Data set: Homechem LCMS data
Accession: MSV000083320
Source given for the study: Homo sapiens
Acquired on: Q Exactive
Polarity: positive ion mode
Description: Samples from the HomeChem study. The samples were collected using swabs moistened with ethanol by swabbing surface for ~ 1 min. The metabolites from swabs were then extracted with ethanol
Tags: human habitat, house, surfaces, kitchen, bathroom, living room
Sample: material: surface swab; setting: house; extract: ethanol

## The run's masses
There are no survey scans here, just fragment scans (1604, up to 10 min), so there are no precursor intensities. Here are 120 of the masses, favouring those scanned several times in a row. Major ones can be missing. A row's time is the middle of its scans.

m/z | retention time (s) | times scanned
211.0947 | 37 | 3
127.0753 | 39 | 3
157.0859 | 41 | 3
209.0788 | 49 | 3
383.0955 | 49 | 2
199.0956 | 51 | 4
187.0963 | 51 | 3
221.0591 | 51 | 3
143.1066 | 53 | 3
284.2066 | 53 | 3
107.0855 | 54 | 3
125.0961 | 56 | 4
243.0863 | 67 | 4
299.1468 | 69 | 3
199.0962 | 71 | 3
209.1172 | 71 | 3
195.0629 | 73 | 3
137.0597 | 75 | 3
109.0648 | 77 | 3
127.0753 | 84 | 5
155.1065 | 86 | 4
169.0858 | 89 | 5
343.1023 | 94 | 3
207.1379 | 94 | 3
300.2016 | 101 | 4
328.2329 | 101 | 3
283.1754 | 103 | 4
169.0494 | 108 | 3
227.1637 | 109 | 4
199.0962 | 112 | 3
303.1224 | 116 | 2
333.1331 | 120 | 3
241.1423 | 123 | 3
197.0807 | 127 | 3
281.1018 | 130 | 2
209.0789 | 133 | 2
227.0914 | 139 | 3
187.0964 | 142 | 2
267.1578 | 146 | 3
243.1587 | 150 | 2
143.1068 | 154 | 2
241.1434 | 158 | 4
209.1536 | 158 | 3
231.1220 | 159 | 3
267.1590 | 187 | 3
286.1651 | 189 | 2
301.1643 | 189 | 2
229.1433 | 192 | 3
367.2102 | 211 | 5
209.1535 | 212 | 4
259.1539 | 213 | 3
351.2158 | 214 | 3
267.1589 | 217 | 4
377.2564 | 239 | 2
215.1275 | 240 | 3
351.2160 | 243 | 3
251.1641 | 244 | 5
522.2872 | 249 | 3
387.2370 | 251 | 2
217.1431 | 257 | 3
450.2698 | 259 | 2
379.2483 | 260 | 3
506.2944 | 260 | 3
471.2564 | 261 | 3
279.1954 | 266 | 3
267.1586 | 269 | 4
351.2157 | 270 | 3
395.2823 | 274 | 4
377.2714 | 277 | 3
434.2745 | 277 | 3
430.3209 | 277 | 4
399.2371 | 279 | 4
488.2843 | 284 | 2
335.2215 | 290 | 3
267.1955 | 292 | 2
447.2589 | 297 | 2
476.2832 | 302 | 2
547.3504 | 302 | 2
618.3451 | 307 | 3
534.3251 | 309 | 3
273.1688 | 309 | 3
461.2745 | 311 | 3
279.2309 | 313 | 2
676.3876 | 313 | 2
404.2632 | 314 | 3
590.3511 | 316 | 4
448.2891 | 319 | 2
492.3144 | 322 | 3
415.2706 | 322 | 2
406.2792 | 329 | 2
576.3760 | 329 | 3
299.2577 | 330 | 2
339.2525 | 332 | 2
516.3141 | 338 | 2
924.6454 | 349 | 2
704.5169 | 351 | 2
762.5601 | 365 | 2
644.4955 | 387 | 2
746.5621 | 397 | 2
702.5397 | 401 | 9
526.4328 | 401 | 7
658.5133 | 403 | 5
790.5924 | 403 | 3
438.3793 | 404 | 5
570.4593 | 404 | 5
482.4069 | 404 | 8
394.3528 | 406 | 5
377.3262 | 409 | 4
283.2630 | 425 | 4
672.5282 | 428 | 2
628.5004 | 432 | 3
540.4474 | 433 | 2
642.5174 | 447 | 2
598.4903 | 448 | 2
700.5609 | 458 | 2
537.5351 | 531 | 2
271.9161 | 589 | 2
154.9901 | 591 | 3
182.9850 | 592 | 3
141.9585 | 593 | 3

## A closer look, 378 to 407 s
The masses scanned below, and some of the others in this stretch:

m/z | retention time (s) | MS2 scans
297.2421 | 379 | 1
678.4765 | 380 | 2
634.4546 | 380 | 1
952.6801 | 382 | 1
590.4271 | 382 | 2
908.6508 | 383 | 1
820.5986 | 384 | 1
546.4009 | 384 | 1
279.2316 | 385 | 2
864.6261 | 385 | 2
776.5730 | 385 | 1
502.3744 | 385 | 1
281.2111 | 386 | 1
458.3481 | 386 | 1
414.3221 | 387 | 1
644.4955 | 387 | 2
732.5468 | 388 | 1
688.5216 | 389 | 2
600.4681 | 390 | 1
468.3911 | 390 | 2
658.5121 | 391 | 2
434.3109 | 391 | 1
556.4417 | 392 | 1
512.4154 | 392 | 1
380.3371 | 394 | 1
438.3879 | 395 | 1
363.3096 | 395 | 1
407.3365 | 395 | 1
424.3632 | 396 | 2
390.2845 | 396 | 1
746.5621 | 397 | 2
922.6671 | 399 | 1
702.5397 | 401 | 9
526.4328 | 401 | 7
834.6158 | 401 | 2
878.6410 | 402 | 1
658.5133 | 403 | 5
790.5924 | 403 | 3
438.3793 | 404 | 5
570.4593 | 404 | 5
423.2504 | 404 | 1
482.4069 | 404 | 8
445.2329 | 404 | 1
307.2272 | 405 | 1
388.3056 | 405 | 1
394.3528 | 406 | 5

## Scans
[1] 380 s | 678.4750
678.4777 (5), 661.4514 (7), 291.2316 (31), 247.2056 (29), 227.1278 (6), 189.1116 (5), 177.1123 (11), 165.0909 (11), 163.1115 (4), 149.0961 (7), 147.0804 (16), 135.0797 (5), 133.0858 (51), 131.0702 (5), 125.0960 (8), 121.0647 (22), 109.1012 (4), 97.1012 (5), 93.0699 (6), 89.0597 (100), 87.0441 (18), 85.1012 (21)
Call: Tentatively CCCCCCCCCc1ccc(OCCOCCOCCOCCOCCOCCOCCOCCOCCOCCO)cc1 or a related isomer (C35H64O11, [M+NH4]+). Class: Phenol ethers.
Ranked candidates for C35H64O11 [M+NH4]+: CCCCCCCCCc1ccc(OCCOCCOCCOCCOCCOCCOCCOCCOCCOCCO)cc1 0.18; CCCCCCC(C)(C)c1ccc(OCCOCCOCCOCCOCCOCCOCCOCCOCCOCCO)cc1 0.14; CC(C)CC(C)CC(C)c1ccc(OCCOCCOCCOCCOCCOCCOCCOCCOCCOCCO)cc1 0.06; other 0.62
Peaks: 85.1012 = C6H13+; 87.0441 = C4H7O2+; 89.0597 = C4H9O2+; 93.0699 = C7H9+; 97.1012 = C7H13+; 109.1012 = C8H13+; 121.0647 = C8H9O+; 131.0702 = C6H11O3+; 133.0858 = C6H13O3+; 147.0804 = C10H11O+; 149.0961 = C10H13O+; 163.1115 = C11H15O+; 165.0909 = C10H13O2+; 177.1123 = C8H17O4+; 189.1116 = C9H17O4+; 227.1278 = C12H19O4+; 247.2056 = C17H27O+; 291.2316 = C19H31O2+; 661.4514 = C35H65O11+ (loss of NH3); 678.4777 = C35H68NO11+ (precursor)

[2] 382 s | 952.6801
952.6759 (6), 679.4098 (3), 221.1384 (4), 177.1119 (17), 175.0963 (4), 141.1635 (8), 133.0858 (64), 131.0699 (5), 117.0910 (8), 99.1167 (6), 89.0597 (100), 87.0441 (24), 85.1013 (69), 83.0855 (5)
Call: Tentatively CCCCCCCCCCCCOCCOCCOCCOCCOCCOCCOCCOCCOCCOCCOCCOCCOCCOCCOCCOCCOCCO or a related isomer (C46H94O18, [M+NH4]+). Class: Organooxygen compounds.
Peaks: 83.0855 = C6H11+; 85.1013 = C6H13+; 87.0441 = C4H7O2+; 89.0597 = C4H9O2+; 99.1167 = C7H15+; 117.0910 = C6H13O2+; 131.0699 = C6H11O3+; 133.0858 = C6H13O3+; 141.1635 = C10H21+; 175.0963 = C8H15O4+; 177.1119 = C8H17O4+; 221.1384 = C10H21O5+; 952.6759 = C46H98NO18+ (precursor)

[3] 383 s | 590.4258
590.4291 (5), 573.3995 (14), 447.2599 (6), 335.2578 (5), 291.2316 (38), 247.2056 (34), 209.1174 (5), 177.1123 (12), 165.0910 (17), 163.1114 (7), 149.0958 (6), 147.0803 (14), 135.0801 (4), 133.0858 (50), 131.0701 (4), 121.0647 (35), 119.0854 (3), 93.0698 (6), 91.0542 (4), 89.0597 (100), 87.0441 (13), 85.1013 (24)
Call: Tentatively CCCCCCCCCc1ccc(OCCOCCOCCOCCOCCOCCOCCOCCO)cc1 or a related isomer (C31H56O9, [M+NH4]+). Class: Phenol ethers.
Ranked candidates for C31H56O9 [M+NH4]+: CCCCCCCCCc1ccc(OCCOCCOCCOCCOCCOCCOCCOCCO)cc1 0.30; CCCCCCC(C)(C)c1ccc(OCCOCCOCCOCCOCCOCCOCCOCCO)cc1 0.20; other 0.50
Peaks: 85.1013 = C6H13+; 87.0441 = C4H7O2+; 93.0698 = C7H9+; 121.0647 = C8H9O+; 131.0701 = C6H11O3+; 147.0803 = C10H11O+; 149.0958 = C10H13O+; 163.1114 = C11H15O+; 165.0910 = C10H13O2+; 209.1174 = C12H17O3+; 247.2056 = C17H27O+; 291.2316 = C19H31O2+; 447.2599 = C22H39O9+ (loss of C9H21N); 573.3995 = C31H57O9+ (loss of NH3); 590.4291 = C31H60NO9+ (precursor)

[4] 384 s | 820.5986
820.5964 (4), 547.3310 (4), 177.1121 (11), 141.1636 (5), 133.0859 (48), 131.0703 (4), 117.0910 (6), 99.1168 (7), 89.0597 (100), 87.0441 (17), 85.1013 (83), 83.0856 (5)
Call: Tentatively CCCCCCCCCCCCOCCOCCOCCOCCOCCOCCOCCOCCOCCOCCOCCOCCOCCOCCO or a related isomer (C40H82O15, [M+NH4]+). Class: Organooxygen compounds.
Peaks: 83.0856 = C6H11+; 85.1013 = C6H13+; 87.0441 = C4H7O2+; 89.0597 = C4H9O2+; 99.1168 = C7H15+; 117.0910 = C6H13O2+; 131.0703 = C6H11O3+; 133.0859 = C6H13O3+; 141.1636 = C10H21+; 177.1121 = C8H17O4+; 820.5964 = C40H86NO15+ (precursor)

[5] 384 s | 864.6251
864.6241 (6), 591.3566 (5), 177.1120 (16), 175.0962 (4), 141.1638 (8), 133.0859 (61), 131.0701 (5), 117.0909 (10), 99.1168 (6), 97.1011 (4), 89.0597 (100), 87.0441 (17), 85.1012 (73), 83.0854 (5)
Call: C42H90NO16+; most likely C42H86O16 as [M+NH4]+. No structure assigned. Class: Organooxygen compounds.
Peaks: 83.0854 = C6H11+; 85.1012 = C6H13+; 87.0441 = C4H7O2+; 89.0597 = C4H9O2+; 99.1168 = C7H15+; 117.0909 = C6H13O2+; 131.0701 = C6H11O3+; 133.0859 = C6H13O3+; 141.1638 = C10H21+; 177.1120 = C8H17O4+; 591.3566 = C26H55O14+; 864.6241 = C42H90NO16+ (precursor)

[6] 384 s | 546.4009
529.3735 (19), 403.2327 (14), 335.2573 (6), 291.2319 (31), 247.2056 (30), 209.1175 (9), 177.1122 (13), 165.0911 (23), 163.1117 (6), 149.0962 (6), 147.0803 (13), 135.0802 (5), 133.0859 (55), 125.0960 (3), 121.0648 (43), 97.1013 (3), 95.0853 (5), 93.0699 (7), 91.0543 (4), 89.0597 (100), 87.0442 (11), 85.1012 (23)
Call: Tentatively CCCCCCCCCc1ccc(OCCOCCOCCOCCOCCOCCOCCO)cc1 or a related isomer (C29H52O8, [M+NH4]+). Class: Benzene and substituted derivatives.
Ranked candidates for C29H52O8 [M+NH4]+: CCCCCCCCCc1ccc(OCCOCCOCCOCCOCCOCCOCCO)cc1 0.22; CCCCCCC(C)(C)c1ccc(OCCOCCOCCOCCOCCOCCOCCO)cc1 0.18; other 0.60
Peaks: 85.1012 = C6H13+; 87.0442 = C4H7O2+; 91.0543 = C7H7+; 93.0699 = C7H9+; 95.0853 = C7H11+; 121.0648 = C8H9O+; 147.0803 = C10H11O+; 149.0962 = C10H13O+; 163.1117 = C11H15O+; 165.0911 = C10H13O2+; 209.1175 = C12H17O3+; 247.2056 = C17H27O+; 291.2319 = C19H31O2+; 403.2327 = C20H35O8+ (loss of C9H21N); 529.3735 = C29H53O8+ (loss of NH3)

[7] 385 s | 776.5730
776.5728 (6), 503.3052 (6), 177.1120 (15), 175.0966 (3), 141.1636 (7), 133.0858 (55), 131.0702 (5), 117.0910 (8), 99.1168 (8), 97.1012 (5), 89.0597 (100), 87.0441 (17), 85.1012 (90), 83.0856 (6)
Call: C38H82NO14+; most likely C38H78O14 as [M+NH4]+. No structure assigned. Class: Organooxygen compounds.
Peaks: 83.0856 = C6H11+; 85.1012 = C6H13+; 87.0441 = C4H7O2+; 89.0597 = C4H9O2+; 97.1012 = C7H13+; 99.1168 = C7H15+; 117.0910 = C6H13O2+; 131.0702 = C6H11O3+; 133.0858 = C6H13O3+; 141.1636 = C10H21+; 177.1120 = C8H17O4+; 503.3052 = C22H47O12+; 776.5728 = C38H82NO14+ (precursor)

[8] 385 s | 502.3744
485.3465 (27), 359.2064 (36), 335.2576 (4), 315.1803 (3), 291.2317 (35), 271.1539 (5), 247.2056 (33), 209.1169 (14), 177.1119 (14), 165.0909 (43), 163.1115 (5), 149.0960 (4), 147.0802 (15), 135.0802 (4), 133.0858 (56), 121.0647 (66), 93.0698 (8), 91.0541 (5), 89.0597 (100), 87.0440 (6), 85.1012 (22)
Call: C27H52NO7+; most likely C27H48O7 as [M+NH4]+. No structure assigned. Class: Benzene and substituted derivatives.
Ranked candidates for C27H48O7 [M+NH4]+: CCCCCCC(C)(C)c1ccc(OCCOCCOCCOCCOCCOCCO)cc1 0.21; CCCCCCCCCc1ccc(OCCOCCOCCOCCOCCOCCO)cc1 0.14; other 0.65
Peaks: 85.1012 = C6H13+; 87.0440 = C4H7O2+; 91.0541 = C7H7+; 93.0698 = C7H9+; 121.0647 = C8H9O+; 147.0802 = C10H11O+; 163.1115 = C11H15O+; 165.0909 = C10H13O2+; 209.1169 = C12H17O3+; 247.2056 = C17H27O+; 271.1539 = C14H23O5+; 359.2064 = C18H31O7+ (loss of C9H21N); 485.3465 = C27H49O7+ (loss of NH3)

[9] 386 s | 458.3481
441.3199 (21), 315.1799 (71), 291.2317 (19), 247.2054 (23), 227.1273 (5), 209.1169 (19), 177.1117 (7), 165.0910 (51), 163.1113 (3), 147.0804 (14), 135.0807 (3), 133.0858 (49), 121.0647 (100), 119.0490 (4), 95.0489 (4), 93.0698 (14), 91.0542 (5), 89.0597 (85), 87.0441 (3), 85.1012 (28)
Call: C25H48NO6+; most likely C25H44O6 as [M+NH4]+. No structure assigned. Class: Benzene and substituted derivatives.
Ranked candidates for C25H44O6 [M+NH4]+: CCCCCCC(C)(C)c1ccc(OCCOCCOCCOCCOCCO)cc1 0.28; CCCCCCCCCc1ccc(OCCOCCOCCOCCOCCO)cc1 0.14; other 0.58
Peaks: 85.1012 = C6H13+; 91.0542 = C7H7+; 93.0698 = C7H9+; 121.0647 = C8H9O+; 147.0804 = C10H11O+; 165.0910 = C10H13O2+; 209.1169 = C12H17O3+; 227.1273 = C12H19O4+; 247.2054 = C17H27O+; 315.1799 = C16H27O6+ (loss of C9H21N); 441.3199 = C25H45O6+ (loss of NH3)

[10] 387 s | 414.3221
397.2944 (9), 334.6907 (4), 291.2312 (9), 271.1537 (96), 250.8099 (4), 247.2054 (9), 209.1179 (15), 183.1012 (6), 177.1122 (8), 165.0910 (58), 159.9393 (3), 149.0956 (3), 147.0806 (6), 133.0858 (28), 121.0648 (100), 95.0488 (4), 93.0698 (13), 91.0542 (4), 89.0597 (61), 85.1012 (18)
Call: C23H44NO5+; most likely C23H40O5 as [M+NH4]+. No structure assigned.
Peaks: 85.1012 = C6H13+; 93.0698 = C7H9+; 121.0648 = C8H9O+; 147.0806 = C10H11O+; 165.0910 = C10H13O2+; 183.1012 = C10H15O3+; 209.1179 = C12H17O3+; 271.1537 = C14H23O5+ (loss of C9H21N); 397.2944 = C23H41O5+ (loss of NH3)

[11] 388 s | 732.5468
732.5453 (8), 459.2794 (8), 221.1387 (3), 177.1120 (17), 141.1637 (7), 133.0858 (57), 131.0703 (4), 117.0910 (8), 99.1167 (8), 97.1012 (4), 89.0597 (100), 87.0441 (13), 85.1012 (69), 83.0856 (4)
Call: Tentatively CCCCCCCCCCCCOCCOCCOCCOCCOCCOCCOCCOCCOCCOCCOCCOCCO or a related isomer (C36H74O13, [M+NH4]+). Class: Organooxygen compounds.
Peaks: 83.0856 = C6H11+; 85.1012 = C6H13+; 87.0441 = C4H7O2+; 89.0597 = C4H9O2+; 97.1012 = C7H13+; 99.1167 = C7H15+; 117.0910 = C6H13O2+; 131.0703 = C6H11O3+; 133.0858 = C6H13O3+; 141.1637 = C10H21+; 177.1120 = C8H17O4+; 459.2794 = C20H43O11+; 732.5453 = C36H78NO13+ (precursor)

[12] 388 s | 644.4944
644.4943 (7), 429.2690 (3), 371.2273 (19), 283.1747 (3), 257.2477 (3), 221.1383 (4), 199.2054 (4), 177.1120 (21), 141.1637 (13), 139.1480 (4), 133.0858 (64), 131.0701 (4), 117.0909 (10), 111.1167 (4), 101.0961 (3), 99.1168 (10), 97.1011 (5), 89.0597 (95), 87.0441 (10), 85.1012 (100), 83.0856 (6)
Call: Tentatively CCCCCCCCCCCCOCCOCCOCCOCCOCCOCCOCCOCCOCCOCCO or a related isomer (C32H66O11, [M+NH4]+). Class: Organooxygen compounds.
Peaks: 83.0856 = C6H11+; 85.1012 = C6H13+; 87.0441 = C4H7O2+; 89.0597 = C4H9O2+; 97.1011 = C7H13+; 99.1168 = C7H15+; 117.0909 = C6H13O2+; 133.0858 = C6H13O3+; 141.1637 = C10H21+; 177.1120 = C8H17O4+; 199.2054 = C13H27O+; 371.2273 = C16H35O9+; 644.4943 = C32H70NO11+ (precursor)

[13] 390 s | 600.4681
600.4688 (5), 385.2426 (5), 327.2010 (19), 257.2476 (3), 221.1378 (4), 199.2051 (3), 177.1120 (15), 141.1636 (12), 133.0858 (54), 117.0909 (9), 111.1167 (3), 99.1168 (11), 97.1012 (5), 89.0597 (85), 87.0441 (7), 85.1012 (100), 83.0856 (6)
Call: Tentatively CCCCCCCCCCOCC(C)OCC(C)OCCOCCOCCOCCOCCOCCOCCO or a related isomer (C30H62O10, [M+NH4]+). Class: Organooxygen compounds.
Peaks: 83.0856 = C6H11+; 85.1012 = C6H13+; 87.0441 = C4H7O2+; 89.0597 = C4H9O2+; 97.1012 = C7H13+; 99.1168 = C7H15+; 117.0909 = C6H13O2+; 133.0858 = C6H13O3+; 141.1636 = C10H21+; 177.1120 = C8H17O4+; 327.2010 = C14H31O8+; 385.2426 = C17H37O9+; 600.4688 = C30H66NO10+ (precursor)

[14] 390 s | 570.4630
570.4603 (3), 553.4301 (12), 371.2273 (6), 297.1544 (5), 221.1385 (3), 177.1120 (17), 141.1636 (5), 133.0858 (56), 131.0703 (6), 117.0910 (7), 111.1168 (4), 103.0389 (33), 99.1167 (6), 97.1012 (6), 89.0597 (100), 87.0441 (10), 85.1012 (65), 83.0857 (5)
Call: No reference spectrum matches. No confident formula. Small ions: 141.1636 C10H21+, 133.0858 C6H13O3+, 131.0703 C6H11O3+, 117.0910 C6H13O2+, 103.0389 C4H7O3+, 99.1167 C7H15+, 97.1012 C7H13+, 89.0597 C4H9O2+, 87.0441 C4H7O2+, 85.1012 C6H13+, 83.0857 C6H11+.

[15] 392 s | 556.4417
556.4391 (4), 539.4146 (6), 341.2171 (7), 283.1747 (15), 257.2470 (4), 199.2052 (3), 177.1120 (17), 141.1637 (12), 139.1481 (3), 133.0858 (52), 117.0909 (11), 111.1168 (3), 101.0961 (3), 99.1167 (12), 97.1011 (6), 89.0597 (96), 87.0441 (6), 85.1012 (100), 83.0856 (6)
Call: Tentatively Octaethylene glycol monododecyl ether, CCCCCCCCCCCCOCCOCCOCCOCCOCCOCCOCCOCCO or a related isomer (C28H58O9, [M+NH4]+). Class: Organooxygen compounds.
Peaks: 83.0856 = C6H11+; 85.1012 = C6H13+; 87.0441 = C4H7O2+; 89.0597 = C4H9O2+; 97.1011 = C7H13+; 99.1167 = C7H15+; 117.0909 = C6H13O2+; 133.0858 = C6H13O3+; 141.1637 = C10H21+; 177.1120 = C8H17O4+; 257.2470 = C16H33O2+; 283.1747 = C12H27O7+; 341.2171 = C15H33O8+; 539.4146 = C28H59O9+ (loss of NH3); 556.4391 = C28H62NO9+ (precursor)

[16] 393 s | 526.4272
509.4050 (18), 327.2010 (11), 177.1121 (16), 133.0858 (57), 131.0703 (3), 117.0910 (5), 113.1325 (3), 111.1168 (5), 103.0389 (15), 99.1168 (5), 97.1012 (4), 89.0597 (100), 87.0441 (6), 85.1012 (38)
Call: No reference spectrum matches. No confident formula. Small ions: 133.0858 C6H13O3+, 117.0910 C6H13O2+, 103.0389 C4H7O3+, 89.0597 C4H9O2+, 87.0441 C4H7O2+, 85.1012 C6H13+.

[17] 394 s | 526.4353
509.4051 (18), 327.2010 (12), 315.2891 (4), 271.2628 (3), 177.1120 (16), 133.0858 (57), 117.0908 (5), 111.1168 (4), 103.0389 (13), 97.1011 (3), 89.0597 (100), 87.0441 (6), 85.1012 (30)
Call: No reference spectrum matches. No confident formula. Small ions: 133.0858 C6H13O3+, 117.0908 C6H13O2+, 103.0389 C4H7O3+, 89.0597 C4H9O2+, 87.0441 C4H7O2+, 85.1012 C6H13+.

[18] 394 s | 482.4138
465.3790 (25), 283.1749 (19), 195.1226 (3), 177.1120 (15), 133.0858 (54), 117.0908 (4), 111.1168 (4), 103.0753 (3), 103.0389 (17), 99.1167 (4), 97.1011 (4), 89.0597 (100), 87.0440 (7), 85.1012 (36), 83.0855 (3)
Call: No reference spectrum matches. No confident formula. Small ions: 133.0858 C6H13O3+, 103.0389 C4H7O3+, 89.0597 C4H9O2+, 87.0440 C4H7O2+, 85.1012 C6H13+.

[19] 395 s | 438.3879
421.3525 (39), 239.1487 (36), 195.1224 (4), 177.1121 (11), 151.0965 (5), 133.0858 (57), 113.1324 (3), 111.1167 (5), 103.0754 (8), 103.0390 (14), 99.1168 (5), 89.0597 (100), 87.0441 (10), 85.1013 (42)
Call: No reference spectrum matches. No confident formula. Small ions: 133.0858 C6H13O3+, 103.0754 C5H11O2+, 103.0390 C4H7O3+, 89.0597 C4H9O2+, 87.0441 C4H7O2+, 85.1013 C6H13+.

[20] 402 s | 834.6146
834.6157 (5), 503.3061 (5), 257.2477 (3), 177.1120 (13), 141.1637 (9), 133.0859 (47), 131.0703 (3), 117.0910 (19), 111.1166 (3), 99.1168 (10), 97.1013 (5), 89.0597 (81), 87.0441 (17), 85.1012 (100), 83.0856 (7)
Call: Tentatively CCCCCCCCCCCCCOCCOCCOCCOCCOCCOCCOCCOCCOCCOCCOCCOCCOCCOCCO or a related isomer (C41H84O15, [M+NH4]+). Class: Organooxygen compounds.
Ranked candidates for C41H84O15 [M+NH4]+: CCCCCCCCCCCCCOCCOCCOCCOCCOCCOCCOCCOCCOCCOCCOCCOCCOCCOCCO 0.37; CC(C)CCCCCCCCCCOCCOCCOCCOCCOCCOCCOCCOCCOCCOCCOCCOCCOCCOCCO 0.05; other 0.58
Peaks: 83.0856 = C6H11+; 85.1012 = C6H13+; 87.0441 = C4H7O2+; 89.0597 = C4H9O2+; 97.1013 = C7H13+; 99.1168 = C7H15+; 117.0910 = C6H13O2+; 133.0859 = C6H13O3+; 141.1637 = C10H21+; 177.1120 = C8H17O4+; 503.3061 = C22H47O12+; 834.6157 = C41H88NO15+ (precursor)

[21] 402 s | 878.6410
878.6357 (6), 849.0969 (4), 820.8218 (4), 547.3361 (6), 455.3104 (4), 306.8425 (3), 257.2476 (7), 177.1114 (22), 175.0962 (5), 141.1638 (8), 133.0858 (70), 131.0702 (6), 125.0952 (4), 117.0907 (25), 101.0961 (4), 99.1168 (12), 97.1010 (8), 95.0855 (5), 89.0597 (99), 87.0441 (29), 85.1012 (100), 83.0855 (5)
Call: Tentatively CCCCCCCCCCCCCOCCOCCOCCOCCOCCOCCOCCOCCOCCOCCOCCOCCOCCOCCOCCO or a related isomer (C43H88O16, [M+NH4]+). Class: Organooxygen compounds.
Ranked candidates for C43H88O16 [M+NH4]+: CCCCCCCCCCCCCOCCOCCOCCOCCOCCOCCOCCOCCOCCOCCOCCOCCOCCOCCOCCO 0.15; other 0.85
Peaks: 83.0855 = C6H11+; 85.1012 = C6H13+; 87.0441 = C4H7O2+; 89.0597 = C4H9O2+; 95.0855 = C7H11+; 97.1010 = C7H13+; 99.1168 = C7H15+; 117.0907 = C6H13O2+; 131.0702 = C6H11O3+; 133.0858 = C6H13O3+; 141.1638 = C10H21+; 175.0962 = C8H15O4+; 177.1114 = C8H17O4+; 257.2476 = C16H33O2+; 878.6357 = C43H92NO16+ (precursor)

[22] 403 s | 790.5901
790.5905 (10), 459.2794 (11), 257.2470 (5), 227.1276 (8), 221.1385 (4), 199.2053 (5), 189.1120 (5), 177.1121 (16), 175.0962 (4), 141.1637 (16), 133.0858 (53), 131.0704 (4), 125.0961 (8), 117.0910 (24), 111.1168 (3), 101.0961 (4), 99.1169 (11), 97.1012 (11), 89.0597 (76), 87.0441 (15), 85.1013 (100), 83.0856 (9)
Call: C39H84NO14+; most likely C39H80O14 as [M+NH4]+. No structure assigned.
Ranked candidates for C39H80O14 [M+NH4]+: CCCCCCCCCCCCCOCCOCCOCCOCCOCCOCCOCCOCCOCCOCCOCCOCCOCCO 0.45; CC(C)CCCCCCCCCCOCCOCCOCCOCCOCCOCCOCCOCCOCCOCCOCCOCCOCCO 0.05; other 0.50
Peaks: 83.0856 = C6H11+; 85.1013 = C6H13+; 87.0441 = C4H7O2+; 89.0597 = C4H9O2+; 97.1012 = C7H13+; 99.1169 = C7H15+; 101.0961 = C6H13O+; 117.0910 = C6H13O2+; 131.0704 = C6H11O3+; 133.0858 = C6H13O3+; 141.1637 = C10H21+; 177.1121 = C8H17O4+; 189.1120 = C9H17O4+; 199.2053 = C13H27O+; 227.1276 = C12H19O4+; 257.2470 = C16H33O2+; 459.2794 = C20H43O11+; 790.5905 = C39H84NO14+ (precursor)

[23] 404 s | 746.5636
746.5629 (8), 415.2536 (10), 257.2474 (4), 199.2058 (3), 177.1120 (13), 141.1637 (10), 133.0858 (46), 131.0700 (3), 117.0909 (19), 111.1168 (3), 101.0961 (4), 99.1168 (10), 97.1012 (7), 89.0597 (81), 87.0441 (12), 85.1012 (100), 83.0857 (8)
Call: C37H80NO13+; most likely C37H76O13 as [M+NH4]+. No structure assigned.
Ranked candidates for C37H76O13 [M+NH4]+: CCCCCCCCCCCCCOCCOCCOCCOCCOCCOCCOCCOCCOCCOCCOCCOCCO 0.37; CC(C)CCCCCCCCCCOCCOCCOCCOCCOCCOCCOCCOCCOCCOCCOCCOCCO 0.04; other 0.59
Peaks: 83.0857 = C6H11+; 85.1012 = C6H13+; 87.0441 = C4H7O2+; 89.0597 = C4H9O2+; 97.1012 = C7H13+; 99.1168 = C7H15+; 117.0909 = C6H13O2+; 133.0858 = C6H13O3+; 141.1637 = C10H21+; 177.1120 = C8H17O4+; 415.2536 = C18H39O10+; 746.5629 = C37H80NO13+ (precursor)

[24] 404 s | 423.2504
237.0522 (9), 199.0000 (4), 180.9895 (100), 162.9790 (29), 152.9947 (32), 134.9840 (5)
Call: [M+H]+ of C20H39O7P; best candidate, uncertain: dibutyl 2-dibutoxyphosphorylbutanedioate, CCCCOC(=O)CC(C(=O)OCCCC)P(=O)(OCCCC)OCCCC. Class: Organic phosphonic acids and derivatives.
Ranked candidates for C20H39O7P [M+H]+: dibutyl 2-dibutoxyphosphorylbutanedioate, CCCCOC(=O)CC(C(=O)OCCCC)P(=O)(OCCCC)OCCCC 0.64; other 0.36
Peaks: 134.9840 = C3H4O4P+; 152.9947 = C3H6O5P+; 162.9790 = C4H4O5P+; 180.9895 = C4H6O6P+; 199.0000 = C4H8O7P+; 237.0522 = C8H14O6P+ (loss of C12H26O)

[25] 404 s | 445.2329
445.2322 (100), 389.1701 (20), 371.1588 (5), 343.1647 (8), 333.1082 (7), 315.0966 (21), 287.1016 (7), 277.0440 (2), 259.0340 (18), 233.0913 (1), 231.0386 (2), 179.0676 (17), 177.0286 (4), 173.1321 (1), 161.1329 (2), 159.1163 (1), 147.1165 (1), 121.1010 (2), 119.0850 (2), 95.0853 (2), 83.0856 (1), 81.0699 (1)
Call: Elutes with scan 24, and together they fit one molecule, C20H39O7P, as [M+H]+ there and [M+Na]+ here. [M+Na]+ of C20H39O7P; best candidate, uncertain: dibutyl 2-dibutoxyphosphorylbutanedioate, CCCCOC(=O)CC(C(=O)OCCCC)P(=O)(OCCCC)OCCCC. Class: Organic phosphonic acids and derivatives.
Ranked candidates for C20H39O7P [M+Na]+: dibutyl 2-dibutoxyphosphorylbutanedioate, CCCCOC(=O)CC(C(=O)OCCCC)P(=O)(OCCCC)OCCCC 0.53; CC(C)COC(=O)CC(C(=O)OCC(C)C)P(=O)(OCC(C)C)OCC(C)C (in silico) 0.06; other 0.41
Peaks: 81.0699 = C6H9+; 83.0856 = C6H11+; 95.0853 = C7H11+; 119.0850 = C9H11+; 121.1010 = C9H13+; 147.1165 = C11H15+; 159.1163 = C12H15+; 161.1329 = C12H17+; 173.1321 = C13H17+; 177.0286 = C4H11NaO4P+; 179.0676 = C8H12NaO3+; 231.0386 = C7H13NaO5P+; 233.0913 = C8H19NaO4P+; 259.0340 = C8H13NaO6P+ (loss of C12H26O); 277.0440 = C8H15NaO7P+ (loss of C12H24); 287.1016 = C11H21NaO5P+ (loss of C9H18O2); 315.0966 = C12H21NaO6P+ (loss of C8H18O); 333.1082 = C12H23NaO7P+ (loss of C8H16); 343.1647 = C15H29NaO5P+ (loss of C5H10O2); 371.1588 = C16H29NaO6P+ (loss of C4H10O); 389.1701 = C16H31NaO7P+ (loss of C4H8); 445.2322 = C20H39NaO7P+ (precursor)

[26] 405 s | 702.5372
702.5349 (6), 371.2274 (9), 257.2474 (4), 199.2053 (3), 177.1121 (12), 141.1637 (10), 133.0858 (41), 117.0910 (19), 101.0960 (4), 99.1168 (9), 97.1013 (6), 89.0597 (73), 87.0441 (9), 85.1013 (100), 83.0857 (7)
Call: C35H76NO12+; most likely C35H72O12 as [M+NH4]+. No structure assigned.
Ranked candidates for C35H72O12 [M+NH4]+: CCCCCCCCCCCCCOCCOCCOCCOCCOCCOCCOCCOCCOCCOCCOCCO 0.47; CC(C)CCCCCCCCCCOCCOCCOCCOCCOCCOCCOCCOCCOCCOCCOCCO 0.04; other 0.49
Peaks: 83.0857 = C6H11+; 85.1013 = C6H13+; 87.0441 = C4H7O2+; 89.0597 = C4H9O2+; 97.1013 = C7H13+; 99.1168 = C7H15+; 117.0910 = C6H13O2+; 133.0858 = C6H13O3+; 141.1637 = C10H21+; 177.1121 = C8H17O4+; 371.2274 = C16H35O9+; 702.5349 = C35H76NO12+ (precursor)

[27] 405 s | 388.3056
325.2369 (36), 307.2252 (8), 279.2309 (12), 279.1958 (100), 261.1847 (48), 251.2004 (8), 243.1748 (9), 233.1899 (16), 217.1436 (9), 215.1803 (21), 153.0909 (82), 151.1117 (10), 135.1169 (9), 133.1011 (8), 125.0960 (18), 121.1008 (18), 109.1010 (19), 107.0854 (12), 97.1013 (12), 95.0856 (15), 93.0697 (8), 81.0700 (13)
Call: C21H42NO5+; most likely C21H38O5 as [M+NH4]+. No structure assigned.
Ranked candidates for C21H38O5 [M+NH4]+: diethyl 9-oxoheptadecanedioate, CCOC(=O)CCCCCCCC(=O)CCCCCCCC(=O)OCC 0.45; diethyl 3-methyl-5-oxohexadecanedioate, CCOC(=O)CCCCCCCCCCC(=O)CC(C)CC(=O)OCC 0.03; other 0.52
Peaks: 81.0700 = C6H9+; 93.0697 = C7H9+; 95.0856 = C7H11+; 97.1013 = C7H13+; 107.0854 = C8H11+; 109.1010 = C8H13+; 121.1008 = C9H13+; 133.1011 = C10H13+; 135.1169 = C10H15+; 151.1117 = C10H15O+; 153.0909 = C9H13O2+; 217.1436 = C11H21O4+ (loss of C10H21NO); 279.2309 = C18H31O2+; 325.2369 = C19H33O4+

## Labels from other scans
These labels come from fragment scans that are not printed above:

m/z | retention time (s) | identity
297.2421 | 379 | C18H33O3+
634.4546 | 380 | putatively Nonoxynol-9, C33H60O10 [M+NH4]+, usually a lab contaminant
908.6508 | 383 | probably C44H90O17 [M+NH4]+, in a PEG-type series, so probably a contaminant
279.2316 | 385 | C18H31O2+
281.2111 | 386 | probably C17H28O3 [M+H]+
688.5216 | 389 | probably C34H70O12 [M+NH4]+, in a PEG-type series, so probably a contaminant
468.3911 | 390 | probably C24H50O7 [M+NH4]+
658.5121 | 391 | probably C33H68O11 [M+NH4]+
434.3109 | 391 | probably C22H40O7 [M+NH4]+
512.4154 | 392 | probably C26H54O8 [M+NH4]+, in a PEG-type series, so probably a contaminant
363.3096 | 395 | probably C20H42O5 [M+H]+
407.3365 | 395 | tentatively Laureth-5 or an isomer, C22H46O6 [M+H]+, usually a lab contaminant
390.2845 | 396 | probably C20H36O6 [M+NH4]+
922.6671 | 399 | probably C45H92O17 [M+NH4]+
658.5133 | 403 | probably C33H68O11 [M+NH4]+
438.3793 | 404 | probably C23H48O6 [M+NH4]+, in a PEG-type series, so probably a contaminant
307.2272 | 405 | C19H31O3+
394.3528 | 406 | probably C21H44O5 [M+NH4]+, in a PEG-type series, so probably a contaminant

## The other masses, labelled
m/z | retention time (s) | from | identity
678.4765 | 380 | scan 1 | tentatively CCCCCCCCCc1ccc(OCCOCCOCCOCCOCCOCCOCCOCCOCCOCCO)cc1 or an isomer, C35H64O11 [M+NH4]+, usually a lab contaminant
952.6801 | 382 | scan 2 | tentatively CCCCCCCCCCCCOCCOCCOCCOCCOCCOCCOCCOCCOCCOCCOCCOCCOCCOCCOCCOCCOCCO or an isomer, C46H94O18 [M+NH4]+, usually a lab contaminant
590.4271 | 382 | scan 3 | tentatively CCCCCCCCCc1ccc(OCCOCCOCCOCCOCCOCCOCCOCCO)cc1 or an isomer, C31H56O9 [M+NH4]+, usually a lab contaminant
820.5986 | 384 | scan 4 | tentatively CCCCCCCCCCCCOCCOCCOCCOCCOCCOCCOCCOCCOCCOCCOCCOCCOCCOCCO or an isomer, C40H82O15 [M+NH4]+, usually a lab contaminant
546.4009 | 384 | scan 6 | tentatively CCCCCCCCCc1ccc(OCCOCCOCCOCCOCCOCCOCCO)cc1 or an isomer, C29H52O8 [M+NH4]+, usually a lab contaminant
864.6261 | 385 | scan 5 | probably C42H86O16 [M+NH4]+, in a PEG-type series, so probably a contaminant
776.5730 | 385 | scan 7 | probably C38H78O14 [M+NH4]+, in a PEG-type series, so probably a contaminant
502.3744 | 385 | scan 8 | probably C27H48O7 [M+NH4]+, in a PEG-type series, so probably a contaminant
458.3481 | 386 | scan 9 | probably C25H44O6 [M+NH4]+, in a PEG-type series, so probably a contaminant
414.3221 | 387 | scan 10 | probably C23H40O5 [M+NH4]+, in a PEG-type series, so probably a contaminant
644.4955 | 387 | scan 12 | tentatively CCCCCCCCCCCCOCCOCCOCCOCCOCCOCCOCCOCCOCCOCCO or an isomer, C32H66O11 [M+NH4]+, usually a lab contaminant
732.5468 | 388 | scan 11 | tentatively CCCCCCCCCCCCOCCOCCOCCOCCOCCOCCOCCOCCOCCOCCOCCOCCO or an isomer, C36H74O13 [M+NH4]+, usually a lab contaminant
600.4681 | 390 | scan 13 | tentatively CCCCCCCCCCOCC(C)OCC(C)OCCOCCOCCOCCOCCOCCOCCO or an isomer, C30H62O10 [M+NH4]+, usually a lab contaminant
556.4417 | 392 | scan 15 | tentatively Octaethylene glycol monododecyl ether or an isomer, C28H58O9 [M+NH4]+, usually a lab contaminant
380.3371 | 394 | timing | probably [M+NH4]+ of the molecule that gives 363.3096 (C20H42O5)
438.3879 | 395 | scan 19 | no label
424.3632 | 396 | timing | probably [M+NH4]+ of the molecule that gives 407.3365 (tentatively Laureth-5 or an isomer), usually a lab contaminant
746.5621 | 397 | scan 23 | probably C37H76O13 [M+NH4]+
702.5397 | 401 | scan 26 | probably C35H72O12 [M+NH4]+
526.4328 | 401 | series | likely an ethoxylated polymer, in a series 44.026 Da apart in neutral mass
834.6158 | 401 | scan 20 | tentatively CCCCCCCCCCCCCOCCOCCOCCOCCOCCOCCOCCOCCOCCOCCOCCOCCOCCOCCO or an isomer, C41H84O15 [M+NH4]+, usually a lab contaminant
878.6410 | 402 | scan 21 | tentatively CCCCCCCCCCCCCOCCOCCOCCOCCOCCOCCOCCOCCOCCOCCOCCOCCOCCOCCOCCO or an isomer, C43H88O16 [M+NH4]+, usually a lab contaminant
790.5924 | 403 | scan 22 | probably C39H80O14 [M+NH4]+
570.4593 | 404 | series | likely an ethoxylated polymer, in a series 44.026 Da apart in neutral mass
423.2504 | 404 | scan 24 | tentatively dibutyl 2-dibutoxyphosphorylbutanedioate, C20H39O7P [M+H]+, usually a lab contaminant
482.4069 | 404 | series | likely an ethoxylated polymer, in a series 44.026 Da apart in neutral mass
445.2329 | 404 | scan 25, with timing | probably [M+Na]+ of the molecule that gives 423.2504 (tentatively dibutyl 2-dibutoxyphosphorylbutanedioate), usually a lab contaminant
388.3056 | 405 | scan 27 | probably C21H38O5 [M+NH4]+

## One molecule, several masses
- At 395 s, 2 masses probably come from one molecule, C20H42O5: 363.3096 [M+H]+ and 380.3371 [M+NH4]+.
- At 395 s, 2 masses probably come from one molecule, tentatively Laureth-5 or an isomer (C22H46O6), usually a lab contaminant: 407.3365 [M+H]+ and 424.3632 [M+NH4]+.
- At 404 s, 2 masses probably come from one molecule, tentatively dibutyl 2-dibutoxyphosphorylbutanedioate (C20H39O7P), usually a lab contaminant: 423.2504 [M+H]+ and 445.2329 [M+Na]+.